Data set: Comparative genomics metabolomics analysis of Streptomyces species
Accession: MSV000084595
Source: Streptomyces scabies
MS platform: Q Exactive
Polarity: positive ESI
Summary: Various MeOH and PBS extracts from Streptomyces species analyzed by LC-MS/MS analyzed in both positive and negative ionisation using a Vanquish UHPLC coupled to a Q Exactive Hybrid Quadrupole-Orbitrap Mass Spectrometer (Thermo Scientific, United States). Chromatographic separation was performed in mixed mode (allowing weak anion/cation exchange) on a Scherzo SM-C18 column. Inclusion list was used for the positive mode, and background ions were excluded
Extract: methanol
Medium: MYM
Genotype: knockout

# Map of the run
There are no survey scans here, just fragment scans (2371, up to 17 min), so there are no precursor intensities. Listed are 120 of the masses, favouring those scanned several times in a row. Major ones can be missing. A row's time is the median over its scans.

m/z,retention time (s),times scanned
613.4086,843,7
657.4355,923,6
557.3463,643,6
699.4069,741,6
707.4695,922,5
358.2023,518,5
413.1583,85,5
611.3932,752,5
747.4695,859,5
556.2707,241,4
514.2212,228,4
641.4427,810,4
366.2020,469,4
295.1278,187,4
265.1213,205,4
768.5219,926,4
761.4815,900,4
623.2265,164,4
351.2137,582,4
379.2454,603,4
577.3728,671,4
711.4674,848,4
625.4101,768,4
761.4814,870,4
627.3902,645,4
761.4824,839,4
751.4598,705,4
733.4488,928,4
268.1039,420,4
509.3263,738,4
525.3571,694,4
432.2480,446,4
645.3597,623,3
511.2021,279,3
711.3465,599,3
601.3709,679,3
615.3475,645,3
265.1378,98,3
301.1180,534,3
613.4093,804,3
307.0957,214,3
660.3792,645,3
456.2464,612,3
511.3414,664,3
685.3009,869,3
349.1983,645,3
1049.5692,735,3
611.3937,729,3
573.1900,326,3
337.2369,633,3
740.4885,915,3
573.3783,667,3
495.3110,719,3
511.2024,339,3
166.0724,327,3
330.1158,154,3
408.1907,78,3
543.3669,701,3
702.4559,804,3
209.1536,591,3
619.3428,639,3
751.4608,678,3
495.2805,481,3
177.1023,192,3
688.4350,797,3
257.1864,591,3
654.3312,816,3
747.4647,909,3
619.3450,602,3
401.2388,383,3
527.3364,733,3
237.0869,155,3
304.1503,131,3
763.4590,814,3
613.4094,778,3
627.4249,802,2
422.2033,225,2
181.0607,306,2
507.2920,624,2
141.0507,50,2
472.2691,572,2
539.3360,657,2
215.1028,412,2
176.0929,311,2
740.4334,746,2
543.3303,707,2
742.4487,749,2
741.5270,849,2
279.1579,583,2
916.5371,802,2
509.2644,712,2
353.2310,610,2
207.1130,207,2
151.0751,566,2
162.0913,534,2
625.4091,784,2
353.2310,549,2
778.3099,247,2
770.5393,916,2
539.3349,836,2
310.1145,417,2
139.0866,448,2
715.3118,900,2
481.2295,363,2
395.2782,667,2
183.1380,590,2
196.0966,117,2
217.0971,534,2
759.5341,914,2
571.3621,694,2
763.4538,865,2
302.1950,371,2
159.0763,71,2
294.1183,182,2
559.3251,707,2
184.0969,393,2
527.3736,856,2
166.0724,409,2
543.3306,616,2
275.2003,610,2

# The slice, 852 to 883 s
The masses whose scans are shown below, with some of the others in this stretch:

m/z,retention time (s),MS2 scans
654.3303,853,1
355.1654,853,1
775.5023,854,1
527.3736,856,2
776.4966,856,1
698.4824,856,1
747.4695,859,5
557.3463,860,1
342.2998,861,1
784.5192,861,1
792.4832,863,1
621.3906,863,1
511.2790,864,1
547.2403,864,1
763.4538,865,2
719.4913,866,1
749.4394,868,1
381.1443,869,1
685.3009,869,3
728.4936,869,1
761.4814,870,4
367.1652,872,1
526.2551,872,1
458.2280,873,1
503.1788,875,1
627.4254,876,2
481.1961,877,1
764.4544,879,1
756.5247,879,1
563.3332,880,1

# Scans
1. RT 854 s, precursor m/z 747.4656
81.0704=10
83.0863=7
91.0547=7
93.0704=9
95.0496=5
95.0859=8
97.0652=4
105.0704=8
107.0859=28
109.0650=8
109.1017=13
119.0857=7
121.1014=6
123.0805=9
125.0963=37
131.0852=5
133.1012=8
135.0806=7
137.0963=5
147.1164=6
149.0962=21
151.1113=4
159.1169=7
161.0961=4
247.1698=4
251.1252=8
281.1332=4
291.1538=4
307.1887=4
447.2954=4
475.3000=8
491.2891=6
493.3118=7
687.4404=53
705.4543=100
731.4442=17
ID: Likely Nigericin, COC1CC(CC2CCC(C)C(C(C)C(=O)O)O2)OC2(OC(C)(C3CCC(C)(C4OC(C5OC(O)(CO)C(C)CC5C)CC4C)O3)CC2C)C1C or a close isomer (C40H68O11, [M+Na]+). This ion alone may not settle the call.
Fragment ions: 81.0704: C6H9+ | 83.0863: C6H11+ | 91.0547: C7H7+ | 93.0704: C7H9+ | 95.0496: C6H7O+ | 95.0859: C7H11+ | 105.0704: C8H9+ | 107.0859: C8H11+ | 109.0650: C7H9O+ | 109.1017: C8H13+ | 119.0857: C9H11+ | 121.1014: C9H13+ | 123.0805: C8H11O+ | 125.0963: C8H13O+ | 131.0852: C10H11+ | 133.1012: C10H13+ | 135.0806: C9H11O+ | 137.0963: C9H13O+ | 147.1164: C11H15+ | 149.0962: C10H13O+ | 159.1169: C12H15+ | 247.1698: C16H23O2+ | 251.1252: C12H20NaO4+ | 281.1332: C22H17+ | 307.1887: C16H28NaO4+ | 447.2954: C23H43O8+ | 705.4543: C38H66NaO10+ (C2H2O lost)

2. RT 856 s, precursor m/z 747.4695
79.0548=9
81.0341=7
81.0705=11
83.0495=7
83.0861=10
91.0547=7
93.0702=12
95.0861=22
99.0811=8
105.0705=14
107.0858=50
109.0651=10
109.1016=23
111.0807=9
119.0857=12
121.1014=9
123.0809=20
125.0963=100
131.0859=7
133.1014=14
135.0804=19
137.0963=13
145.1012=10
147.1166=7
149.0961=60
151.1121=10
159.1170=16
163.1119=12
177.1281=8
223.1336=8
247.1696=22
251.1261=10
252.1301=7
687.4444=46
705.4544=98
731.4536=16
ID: Fragments with one fitting formula: 163.1119 C11H15O+, 159.1170 C12H15+, 151.1121 C10H15O+, 149.0961 C10H13O+, 147.1166 C11H15+, 145.1012 C11H13+, 137.0963 C9H13O+, 135.0804 C9H11O+, 133.1014 C10H13+, 131.0859 C10H11+, 125.0963 C8H13O+, 123.0809 C8H11O+, 121.1014 C9H13+, 119.0857 C9H11+, 111.0807 C7H11O+, 109.1016 C8H13+, 109.0651 C7H9O+, 107.0858 C8H11+, 105.0705 C8H9+, 99.0811 C6H11O+, 95.0861 C7H11+, 93.0702 C7H9+, 91.0547 C7H7+, 83.0861 C6H11+, 83.0495 C5H7O+, 81.0705 C6H9+, 81.0341 C5H5O+, 79.0548 C6H7+.

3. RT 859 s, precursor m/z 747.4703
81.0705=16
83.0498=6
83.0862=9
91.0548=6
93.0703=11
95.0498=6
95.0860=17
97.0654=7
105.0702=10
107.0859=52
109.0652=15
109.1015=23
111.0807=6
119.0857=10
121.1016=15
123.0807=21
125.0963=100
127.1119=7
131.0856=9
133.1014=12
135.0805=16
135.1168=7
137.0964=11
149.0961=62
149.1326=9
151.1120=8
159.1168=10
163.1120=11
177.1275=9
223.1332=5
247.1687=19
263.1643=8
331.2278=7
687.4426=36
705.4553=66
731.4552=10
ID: Fragments with one fitting formula: 163.1120 C11H15O+, 159.1168 C12H15+, 151.1120 C10H15O+, 149.1326 C11H17+, 149.0961 C10H13O+, 137.0964 C9H13O+, 135.1168 C10H15+, 135.0805 C9H11O+, 133.1014 C10H13+, 131.0856 C10H11+, 127.1119 C8H15O+, 125.0963 C8H13O+, 123.0807 C8H11O+, 121.1016 C9H13+, 119.0857 C9H11+, 111.0807 C7H11O+, 109.1015 C8H13+, 109.0652 C7H9O+, 107.0859 C8H11+, 105.0702 C8H9+, 97.0654 C6H9O+, 95.0860 C7H11+, 95.0498 C6H7O+, 93.0703 C7H9+, 91.0548 C7H7+, 83.0862 C6H11+, 83.0498 C5H7O+, 81.0705 C6H9+.

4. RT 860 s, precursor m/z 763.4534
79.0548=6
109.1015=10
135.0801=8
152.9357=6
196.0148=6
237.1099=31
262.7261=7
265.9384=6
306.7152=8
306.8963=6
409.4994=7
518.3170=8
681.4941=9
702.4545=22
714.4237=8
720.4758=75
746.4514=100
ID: Fragments with one fitting formula: 109.1015 C8H13+, 79.0548 C6H7+.

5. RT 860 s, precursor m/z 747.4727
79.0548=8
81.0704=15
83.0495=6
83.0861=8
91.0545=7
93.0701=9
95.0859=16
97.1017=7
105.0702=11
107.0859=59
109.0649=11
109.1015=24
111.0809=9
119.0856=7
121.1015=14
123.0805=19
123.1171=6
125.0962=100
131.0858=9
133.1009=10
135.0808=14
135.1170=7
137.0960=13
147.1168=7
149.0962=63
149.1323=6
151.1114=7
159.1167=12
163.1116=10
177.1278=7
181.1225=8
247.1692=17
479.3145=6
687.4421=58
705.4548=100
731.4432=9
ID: Fragments with one fitting formula: 163.1116 C11H15O+, 159.1167 C12H15+, 149.1323 C11H17+, 149.0962 C10H13O+, 147.1168 C11H15+, 137.0960 C9H13O+, 135.1170 C10H15+, 135.0808 C9H11O+, 133.1009 C10H13+, 131.0858 C10H11+, 125.0962 C8H13O+, 123.1171 C9H15+, 123.0805 C8H11O+, 121.1015 C9H13+, 119.0856 C9H11+, 111.0809 C7H11O+, 109.1015 C8H13+, 109.0649 C7H9O+, 107.0859 C8H11+, 105.0702 C8H9+, 97.1017 C7H13+, 95.0859 C7H11+, 93.0701 C7H9+, 91.0545 C7H7+, 83.0861 C6H11+, 83.0495 C5H7O+, 81.0704 C6H9+, 79.0548 C6H7+. Ranked ion formulas (unconfirmed): C48H63N2O5+, score 0.21.

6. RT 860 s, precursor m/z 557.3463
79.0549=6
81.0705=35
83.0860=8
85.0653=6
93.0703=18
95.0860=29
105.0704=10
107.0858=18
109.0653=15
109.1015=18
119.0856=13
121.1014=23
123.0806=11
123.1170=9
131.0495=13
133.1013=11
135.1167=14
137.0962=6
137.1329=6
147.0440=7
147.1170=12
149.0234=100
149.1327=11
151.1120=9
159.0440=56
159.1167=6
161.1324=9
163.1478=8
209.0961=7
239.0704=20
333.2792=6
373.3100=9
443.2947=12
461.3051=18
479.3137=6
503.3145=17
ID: Best ion formula, uncertain: C33H49O7+. This ion alone may not settle the call.
Fragment ions: 79.0549: C6H7+ | 81.0705: C6H9+ | 83.0860: C6H11+ | 85.0653: C5H9O+ | 93.0703: C7H9+ | 95.0860: C7H11+ | 105.0704: C8H9+ | 107.0858: C8H11+ | 109.0653: C7H9O+ | 109.1015: C8H13+ | 119.0856: C9H11+ | 121.1014: C9H13+ | 123.0806: C8H11O+ | 123.1170: C9H15+ | 131.0495: C9H7O+ | 133.1013: C10H13+ | 135.1167: C10H15+ | 137.0962: C9H13O+ | 137.1329: C10H17+ | 147.0440: C9H7O2+ | 147.1170: C11H15+ | 149.0234: C8H5O3+ | 149.1327: C11H17+ | 151.1120: C10H15O+ | 159.0440: C10H7O2+ | 159.1167: C12H15+ | 161.1324: C12H17+ | 163.1478: C12H19+ | 209.0961: C15H13O+ | 239.0704: C15H11O3+ | 333.2792: C22H37O2+ | 373.3100: C25H41O2+ (C8H8O5 lost) | 443.2947: C31H39O2+ | 461.3051: C31H41O3+

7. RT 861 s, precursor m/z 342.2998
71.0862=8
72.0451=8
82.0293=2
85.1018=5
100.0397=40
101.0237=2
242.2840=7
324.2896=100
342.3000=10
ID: Likely 4-(hexadecylamino)-4-oxobutanoic acid, CCCCCCCCCCCCCCCCNC(=O)CCC(=O)O or a close isomer (C20H39NO3, [M+H]+).
Fragment ions: 71.0862: C5H11+ | 72.0451: C3H6NO+ | 85.1018: C6H13+ | 100.0397: C4H6NO2+ | 242.2840: C16H36N+ (C4H4O3 lost) | 324.2896: C20H38NO2+ (H2O lost) | 342.3000: C20H40NO3+ precursor

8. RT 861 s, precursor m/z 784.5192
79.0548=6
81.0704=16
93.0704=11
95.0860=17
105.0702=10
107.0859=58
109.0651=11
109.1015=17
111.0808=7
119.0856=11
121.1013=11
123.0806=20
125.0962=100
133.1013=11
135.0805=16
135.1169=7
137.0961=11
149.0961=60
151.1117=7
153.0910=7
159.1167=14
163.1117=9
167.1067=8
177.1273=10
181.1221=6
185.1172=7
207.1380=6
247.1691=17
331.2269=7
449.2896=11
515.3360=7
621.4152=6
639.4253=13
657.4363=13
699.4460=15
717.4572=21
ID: Tentatively COC1CC(CC2CCC(C)C(C(C)C(=O)O)O2)OC2(OC(C)(C3CCC(C)(C4OC(C5OC(O)(COC(C)=O)C(C)CC5C)CC4C)O3)CC2C)C1C or a related isomer (C42H70O12, [M+NH4]+).
Structure candidates for C42H70O12 [M+NH4]+, most likely first: COC1CC(CC2CCC(C)C(C(C)C(=O)O)O2)OC2(OC(C)(C3CCC(C)(C4OC(C5OC(O)(COC(C)=O)C(C)CC5C)CC4C)O3)CC2C)C1C (39%) | other (61%)
Fragment ions: 79.0548: C6H7+ | 81.0704: C6H9+ | 93.0704: C7H9+ | 95.0860: C7H11+ | 105.0702: C8H9+ | 107.0859: C8H11+ | 109.0651: C7H9O+ | 109.1015: C8H13+ | 111.0808: C7H11O+ | 119.0856: C9H11+ | 121.1013: C9H13+ | 123.0806: C8H11O+ | 125.0962: C8H13O+ | 133.1013: C10H13+ | 135.0805: C9H11O+ | 135.1169: C10H15+ | 137.0961: C9H13O+ | 149.0961: C10H13O+ | 151.1117: C10H15O+ | 153.0910: C9H13O2+ | 159.1167: C12H15+ | 163.1117: C11H15O+ | 167.1067: C10H15O2+ | 177.1273: C12H17O+ | 181.1221: C11H17O2+ | 185.1172: C10H17O3+ | 207.1380: C13H19O2+ | 247.1691: C16H23O2+ | 331.2269: C21H31O3+ | 449.2896: C26H41O6+ | 621.4152: C39H57O6+ | 639.4253: C39H59O7+ | 657.4363: C39H61O8+ | 699.4460: C41H63O9+ | 717.4572: C41H65O10+

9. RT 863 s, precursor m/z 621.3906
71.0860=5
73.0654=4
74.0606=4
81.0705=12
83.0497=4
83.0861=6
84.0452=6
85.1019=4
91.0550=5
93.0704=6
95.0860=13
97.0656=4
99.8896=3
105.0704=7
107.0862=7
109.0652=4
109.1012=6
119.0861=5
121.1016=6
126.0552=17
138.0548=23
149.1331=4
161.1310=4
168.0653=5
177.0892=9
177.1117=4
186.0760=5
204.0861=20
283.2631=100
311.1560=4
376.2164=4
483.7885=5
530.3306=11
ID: Fragments with one fitting formula: 138.0548 C7H8NO2+, 126.0552 C6H8NO2+, 121.1016 C9H13+, 119.0861 C9H11+, 109.1012 C8H13+, 107.0862 C8H11+, 105.0704 C8H9+, 95.0860 C7H11+, 93.0704 C7H9+, 83.0861 C6H11+, 81.0705 C6H9+.

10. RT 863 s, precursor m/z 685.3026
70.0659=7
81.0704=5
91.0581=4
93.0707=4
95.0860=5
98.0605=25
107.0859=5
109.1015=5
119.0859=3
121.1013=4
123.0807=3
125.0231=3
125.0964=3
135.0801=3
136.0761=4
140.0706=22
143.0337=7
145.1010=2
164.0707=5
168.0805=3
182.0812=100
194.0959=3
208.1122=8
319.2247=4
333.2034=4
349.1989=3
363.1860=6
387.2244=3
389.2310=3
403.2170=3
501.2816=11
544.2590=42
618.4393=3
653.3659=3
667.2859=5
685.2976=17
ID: Fragments with one fitting formula: 140.0706 C7H10NO2+, 107.0859 C8H11+, 98.0605 C5H8NO+, 95.0860 C7H11+. Ranked ion formulas (unconfirmed): C28H49N2O17+, score 0.36.

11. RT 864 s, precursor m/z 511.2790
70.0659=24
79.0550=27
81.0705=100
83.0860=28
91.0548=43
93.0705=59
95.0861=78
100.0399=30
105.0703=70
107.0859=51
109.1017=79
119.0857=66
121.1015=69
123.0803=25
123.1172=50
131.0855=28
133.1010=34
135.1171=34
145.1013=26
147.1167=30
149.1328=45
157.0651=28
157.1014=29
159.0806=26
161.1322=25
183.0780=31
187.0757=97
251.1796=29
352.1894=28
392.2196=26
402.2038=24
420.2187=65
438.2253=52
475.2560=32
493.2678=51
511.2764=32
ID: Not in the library, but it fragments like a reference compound (CC(=O)C1C(C)CC2C1C=CC1C3CC=CC(=O)NCCC(O)c4[nH]c(O)c(c4O)C(=O)C=CC3CC12) offset by +2.0157 = +H2. Ion C29H39N2O6+, neutral C29H38N2O6. The scaffold is a hypothesis.
Fragment ions: 70.0659: C4H8N+ | 79.0550: C6H7+ | 81.0705: C6H9+ | 83.0860: C6H11+ | 91.0548: C7H7+ | 93.0705: C7H9+ | 95.0861: C7H11+ | 100.0399: C4H6NO2+ | 105.0703: C8H9+ | 107.0859: C8H11+ | 109.1017: C8H13+ | 119.0857: C9H11+ | 121.1015: C9H13+ | 123.1172: C9H15+ | 131.0855: C10H11+ | 133.1010: C10H13+ | 135.1171: C10H15+ | 145.1013: C11H13+ | 147.1167: C11H15+ | 149.1328: C11H17+ | 159.0806: C11H11O+ | 161.1322: C12H17+ | 251.1796: C19H23+ | 392.2196: C22H32O6+• | 402.2038: C23H30O6+• | 420.2187: C26H30NO4+ (C3H9NO2 lost) | 511.2764: C29H39N2O6+ precursor

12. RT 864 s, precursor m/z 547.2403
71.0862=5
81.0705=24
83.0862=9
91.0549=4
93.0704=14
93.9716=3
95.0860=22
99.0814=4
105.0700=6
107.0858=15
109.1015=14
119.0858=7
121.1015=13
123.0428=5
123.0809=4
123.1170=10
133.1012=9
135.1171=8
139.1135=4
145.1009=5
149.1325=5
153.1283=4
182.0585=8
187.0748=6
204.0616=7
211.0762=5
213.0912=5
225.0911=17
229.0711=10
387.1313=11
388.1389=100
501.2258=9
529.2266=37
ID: Fragments with one fitting formula: 149.1325 C11H17+, 135.1171 C10H15+, 133.1012 C10H13+, 123.1170 C9H15+, 121.1015 C9H13+, 119.0858 C9H11+, 109.1015 C8H13+, 107.0858 C8H11+, 105.0700 C8H9+, 95.0860 C7H11+, 93.0704 C7H9+, 83.0862 C6H11+, 81.0705 C6H9+, 71.0862 C5H11+.

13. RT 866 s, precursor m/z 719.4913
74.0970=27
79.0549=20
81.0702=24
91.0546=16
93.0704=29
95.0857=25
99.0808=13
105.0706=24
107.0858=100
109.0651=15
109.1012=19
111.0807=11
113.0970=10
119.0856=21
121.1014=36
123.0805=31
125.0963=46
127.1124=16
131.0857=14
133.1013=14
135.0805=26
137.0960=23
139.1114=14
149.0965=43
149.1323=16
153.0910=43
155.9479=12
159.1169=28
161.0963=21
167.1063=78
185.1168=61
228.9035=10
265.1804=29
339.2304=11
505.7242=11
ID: Tentatively CCCCCCCCCCCCCCCC(=O)OCCOCCOCCOCCOCCOCCOCCOCCOCCOCCO or a related isomer (C36H72O12, [M+Na]+). This ion alone may not settle the call.
Fragment ions: 79.0549: C6H7+ | 81.0702: C6H9+ | 91.0546: C7H7+ | 93.0704: C7H9+ | 95.0857: C7H11+ | 99.0808: C6H11O+ | 105.0706: C8H9+ | 107.0858: C8H11+ | 109.0651: C7H9O+ | 109.1012: C8H13+ | 111.0807: C7H11O+ | 113.0970: C7H13O+ | 119.0856: C9H11+ | 121.1014: C9H13+ | 123.0805: C8H11O+ | 125.0963: C8H13O+ | 127.1124: C8H15O+ | 131.0857: C10H11+ | 133.1013: C10H13+ | 135.0805: C9H11O+ | 137.0960: C9H13O+ | 139.1114: C9H15O+ | 149.0965: C10H13O+ | 149.1323: C11H17+ | 153.0910: C9H13O2+ | 159.1169: C12H15+ | 161.0963: C11H13O+ | 167.1063: C10H15O2+ | 185.1168: C10H17O3+ | 265.1804: C16H25O3+

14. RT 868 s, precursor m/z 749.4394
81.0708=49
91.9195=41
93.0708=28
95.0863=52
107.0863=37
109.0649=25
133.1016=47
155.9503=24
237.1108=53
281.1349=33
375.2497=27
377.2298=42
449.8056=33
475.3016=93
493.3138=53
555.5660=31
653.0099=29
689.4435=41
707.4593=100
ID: Fragments with one fitting formula: 133.1016 C10H13+, 109.0649 C7H9O+, 107.0863 C8H11+.

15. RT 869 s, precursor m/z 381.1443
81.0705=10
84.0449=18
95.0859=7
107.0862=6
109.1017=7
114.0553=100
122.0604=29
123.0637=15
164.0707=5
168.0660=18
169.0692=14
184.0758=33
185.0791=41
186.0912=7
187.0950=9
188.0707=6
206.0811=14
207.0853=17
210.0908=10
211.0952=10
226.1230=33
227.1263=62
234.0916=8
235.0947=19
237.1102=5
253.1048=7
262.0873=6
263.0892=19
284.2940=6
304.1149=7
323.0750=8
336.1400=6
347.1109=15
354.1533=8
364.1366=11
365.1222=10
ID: Fragments with one fitting formula: 168.0660 C8H10NO3+, 122.0604 C7H8NO+, 114.0553 C5H8NO2+, 109.1017 C8H13+, 107.0862 C8H11+, 95.0859 C7H11+, 84.0449 C4H6NO+, 81.0705 C6H9+.

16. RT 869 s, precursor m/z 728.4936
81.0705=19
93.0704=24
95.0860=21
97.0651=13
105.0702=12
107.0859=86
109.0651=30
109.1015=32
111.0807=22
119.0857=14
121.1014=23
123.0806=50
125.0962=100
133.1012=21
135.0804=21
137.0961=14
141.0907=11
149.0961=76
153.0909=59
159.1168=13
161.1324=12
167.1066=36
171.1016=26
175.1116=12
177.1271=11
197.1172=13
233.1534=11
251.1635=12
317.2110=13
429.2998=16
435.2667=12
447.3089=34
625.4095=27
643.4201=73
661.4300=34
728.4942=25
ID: C39H70NO11+; most likely C39H66O11 as [M+NH4]+. No structure assigned.
Structure candidates for C39H66O11 [M+NH4]+, most likely first: O-Demethylabierixin, CC(=CC(C)C(=O)O)CCC(O)CC1CC(O)C(C)C2(O1)OC(C)(C1CCC(C)(C3OC(C4OC(O)(CO)C(C)CC4C)CC3C)O1)CC2C (5%) | C=CCOC(=O)C(C)C(OC)C(C)C1OC2(CCC(C)(C3CCC(CC)(C4OC(C5OC(O)(CO)C(C)CC5C)CC4C)O3)O2)CC(O)C1C (4%) | CC1CC(C)C(O)(CO)OC1C1CC(C)C(C2(C)CCC(C3(C)CC(C)C4(OC(CC5CCC(C)C(C(C)C(=O)O)O5)CC(O)C4C)O3)O2)O1 (in silico) (3%) | other (88%)
Fragment ions: 81.0705: C6H9+ | 93.0704: C7H9+ | 95.0860: C7H11+ | 97.0651: C6H9O+ | 105.0702: C8H9+ | 107.0859: C8H11+ | 109.0651: C7H9O+ | 109.1015: C8H13+ | 111.0807: C7H11O+ | 119.0857: C9H11+ | 121.1014: C9H13+ | 123.0806: C8H11O+ | 125.0962: C8H13O+ | 133.1012: C10H13+ | 135.0804: C9H11O+ | 137.0961: C9H13O+ | 141.0907: C8H13O2+ | 149.0961: C10H13O+ | 153.0909: C9H13O2+ | 159.1168: C12H15+ | 161.1324: C12H17+ | 167.1066: C10H15O2+ | 171.1016: C9H15O3+ | 175.1116: C12H15O+ | 177.1271: C12H17O+ | 197.1172: C11H17O3+ | 233.1534: C15H21O2+ | 317.2110: C20H29O3+ | 625.4095: C38H57O7+ | 643.4201: C38H59O8+ | 661.4300: C38H61O9+ | 728.4942: C39H70NO11+ precursor

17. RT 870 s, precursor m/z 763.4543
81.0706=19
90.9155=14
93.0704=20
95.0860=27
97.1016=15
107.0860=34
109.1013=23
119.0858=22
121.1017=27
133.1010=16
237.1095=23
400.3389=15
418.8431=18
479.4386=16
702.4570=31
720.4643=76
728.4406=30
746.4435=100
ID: Fragments with one fitting formula: 133.1010 C10H13+, 121.1017 C9H13+, 119.0858 C9H11+, 109.1013 C8H13+, 107.0860 C8H11+, 97.1016 C7H13+, 95.0860 C7H11+, 93.0704 C7H9+, 81.0706 C6H9+.

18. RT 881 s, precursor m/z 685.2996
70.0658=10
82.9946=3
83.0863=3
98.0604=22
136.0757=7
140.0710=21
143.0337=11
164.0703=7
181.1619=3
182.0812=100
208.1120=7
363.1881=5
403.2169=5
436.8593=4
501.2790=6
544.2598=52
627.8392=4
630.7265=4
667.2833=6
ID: Fragments with one fitting formula: 140.0710 C7H10NO2+, 136.0757 C8H10NO+, 98.0604 C5H8NO+, 70.0658 C4H8N+. Ranked ion formulas (unconfirmed): C32H49N2O12S+, score 0.21.

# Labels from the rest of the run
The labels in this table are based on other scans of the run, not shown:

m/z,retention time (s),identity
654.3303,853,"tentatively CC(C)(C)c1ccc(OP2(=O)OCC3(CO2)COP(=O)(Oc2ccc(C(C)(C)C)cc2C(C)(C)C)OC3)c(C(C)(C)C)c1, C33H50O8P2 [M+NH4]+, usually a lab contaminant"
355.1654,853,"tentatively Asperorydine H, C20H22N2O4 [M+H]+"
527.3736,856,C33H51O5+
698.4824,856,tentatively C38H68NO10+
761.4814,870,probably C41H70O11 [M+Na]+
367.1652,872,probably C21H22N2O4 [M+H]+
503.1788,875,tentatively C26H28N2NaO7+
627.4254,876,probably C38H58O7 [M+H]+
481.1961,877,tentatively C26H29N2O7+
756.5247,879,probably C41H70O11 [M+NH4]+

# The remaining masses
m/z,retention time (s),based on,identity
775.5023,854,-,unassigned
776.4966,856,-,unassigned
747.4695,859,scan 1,"likely Nigericin or an isomer, C40H68O11 [M+Na]+"
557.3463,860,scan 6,tentatively C33H49O7+
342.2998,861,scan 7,"likely 4-(hexadecylamino)-4-oxobutanoic acid or an isomer, C20H39NO3 [M+H]+"
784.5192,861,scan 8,"tentatively COC1CC(CC2CCC(C)C(C(C)C(=O)O)O2)OC2(OC(C)(C3CCC(C)(C4OC(C5OC(O)(COC(C)=O)C(C)CC5C)CC4C)O3)CC2C)C1C or an isomer, C42H70O12 [M+NH4]+"
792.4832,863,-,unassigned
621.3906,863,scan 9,unassigned
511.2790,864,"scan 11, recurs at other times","C29H39N2O6+ (perhaps background, or a peak's tail)"
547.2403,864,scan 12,unassigned
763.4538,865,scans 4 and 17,unassigned
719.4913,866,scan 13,"tentatively CCCCCCCCCCCCCCCC(=O)OCCOCCOCCOCCOCCOCCOCCOCCOCCOCCO or an isomer, C36H72O12 [M+Na]+, usually a lab contaminant"
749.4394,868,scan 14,unassigned
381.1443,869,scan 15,unassigned
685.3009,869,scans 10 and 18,unassigned
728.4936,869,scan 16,probably C39H66O11 [M+NH4]+
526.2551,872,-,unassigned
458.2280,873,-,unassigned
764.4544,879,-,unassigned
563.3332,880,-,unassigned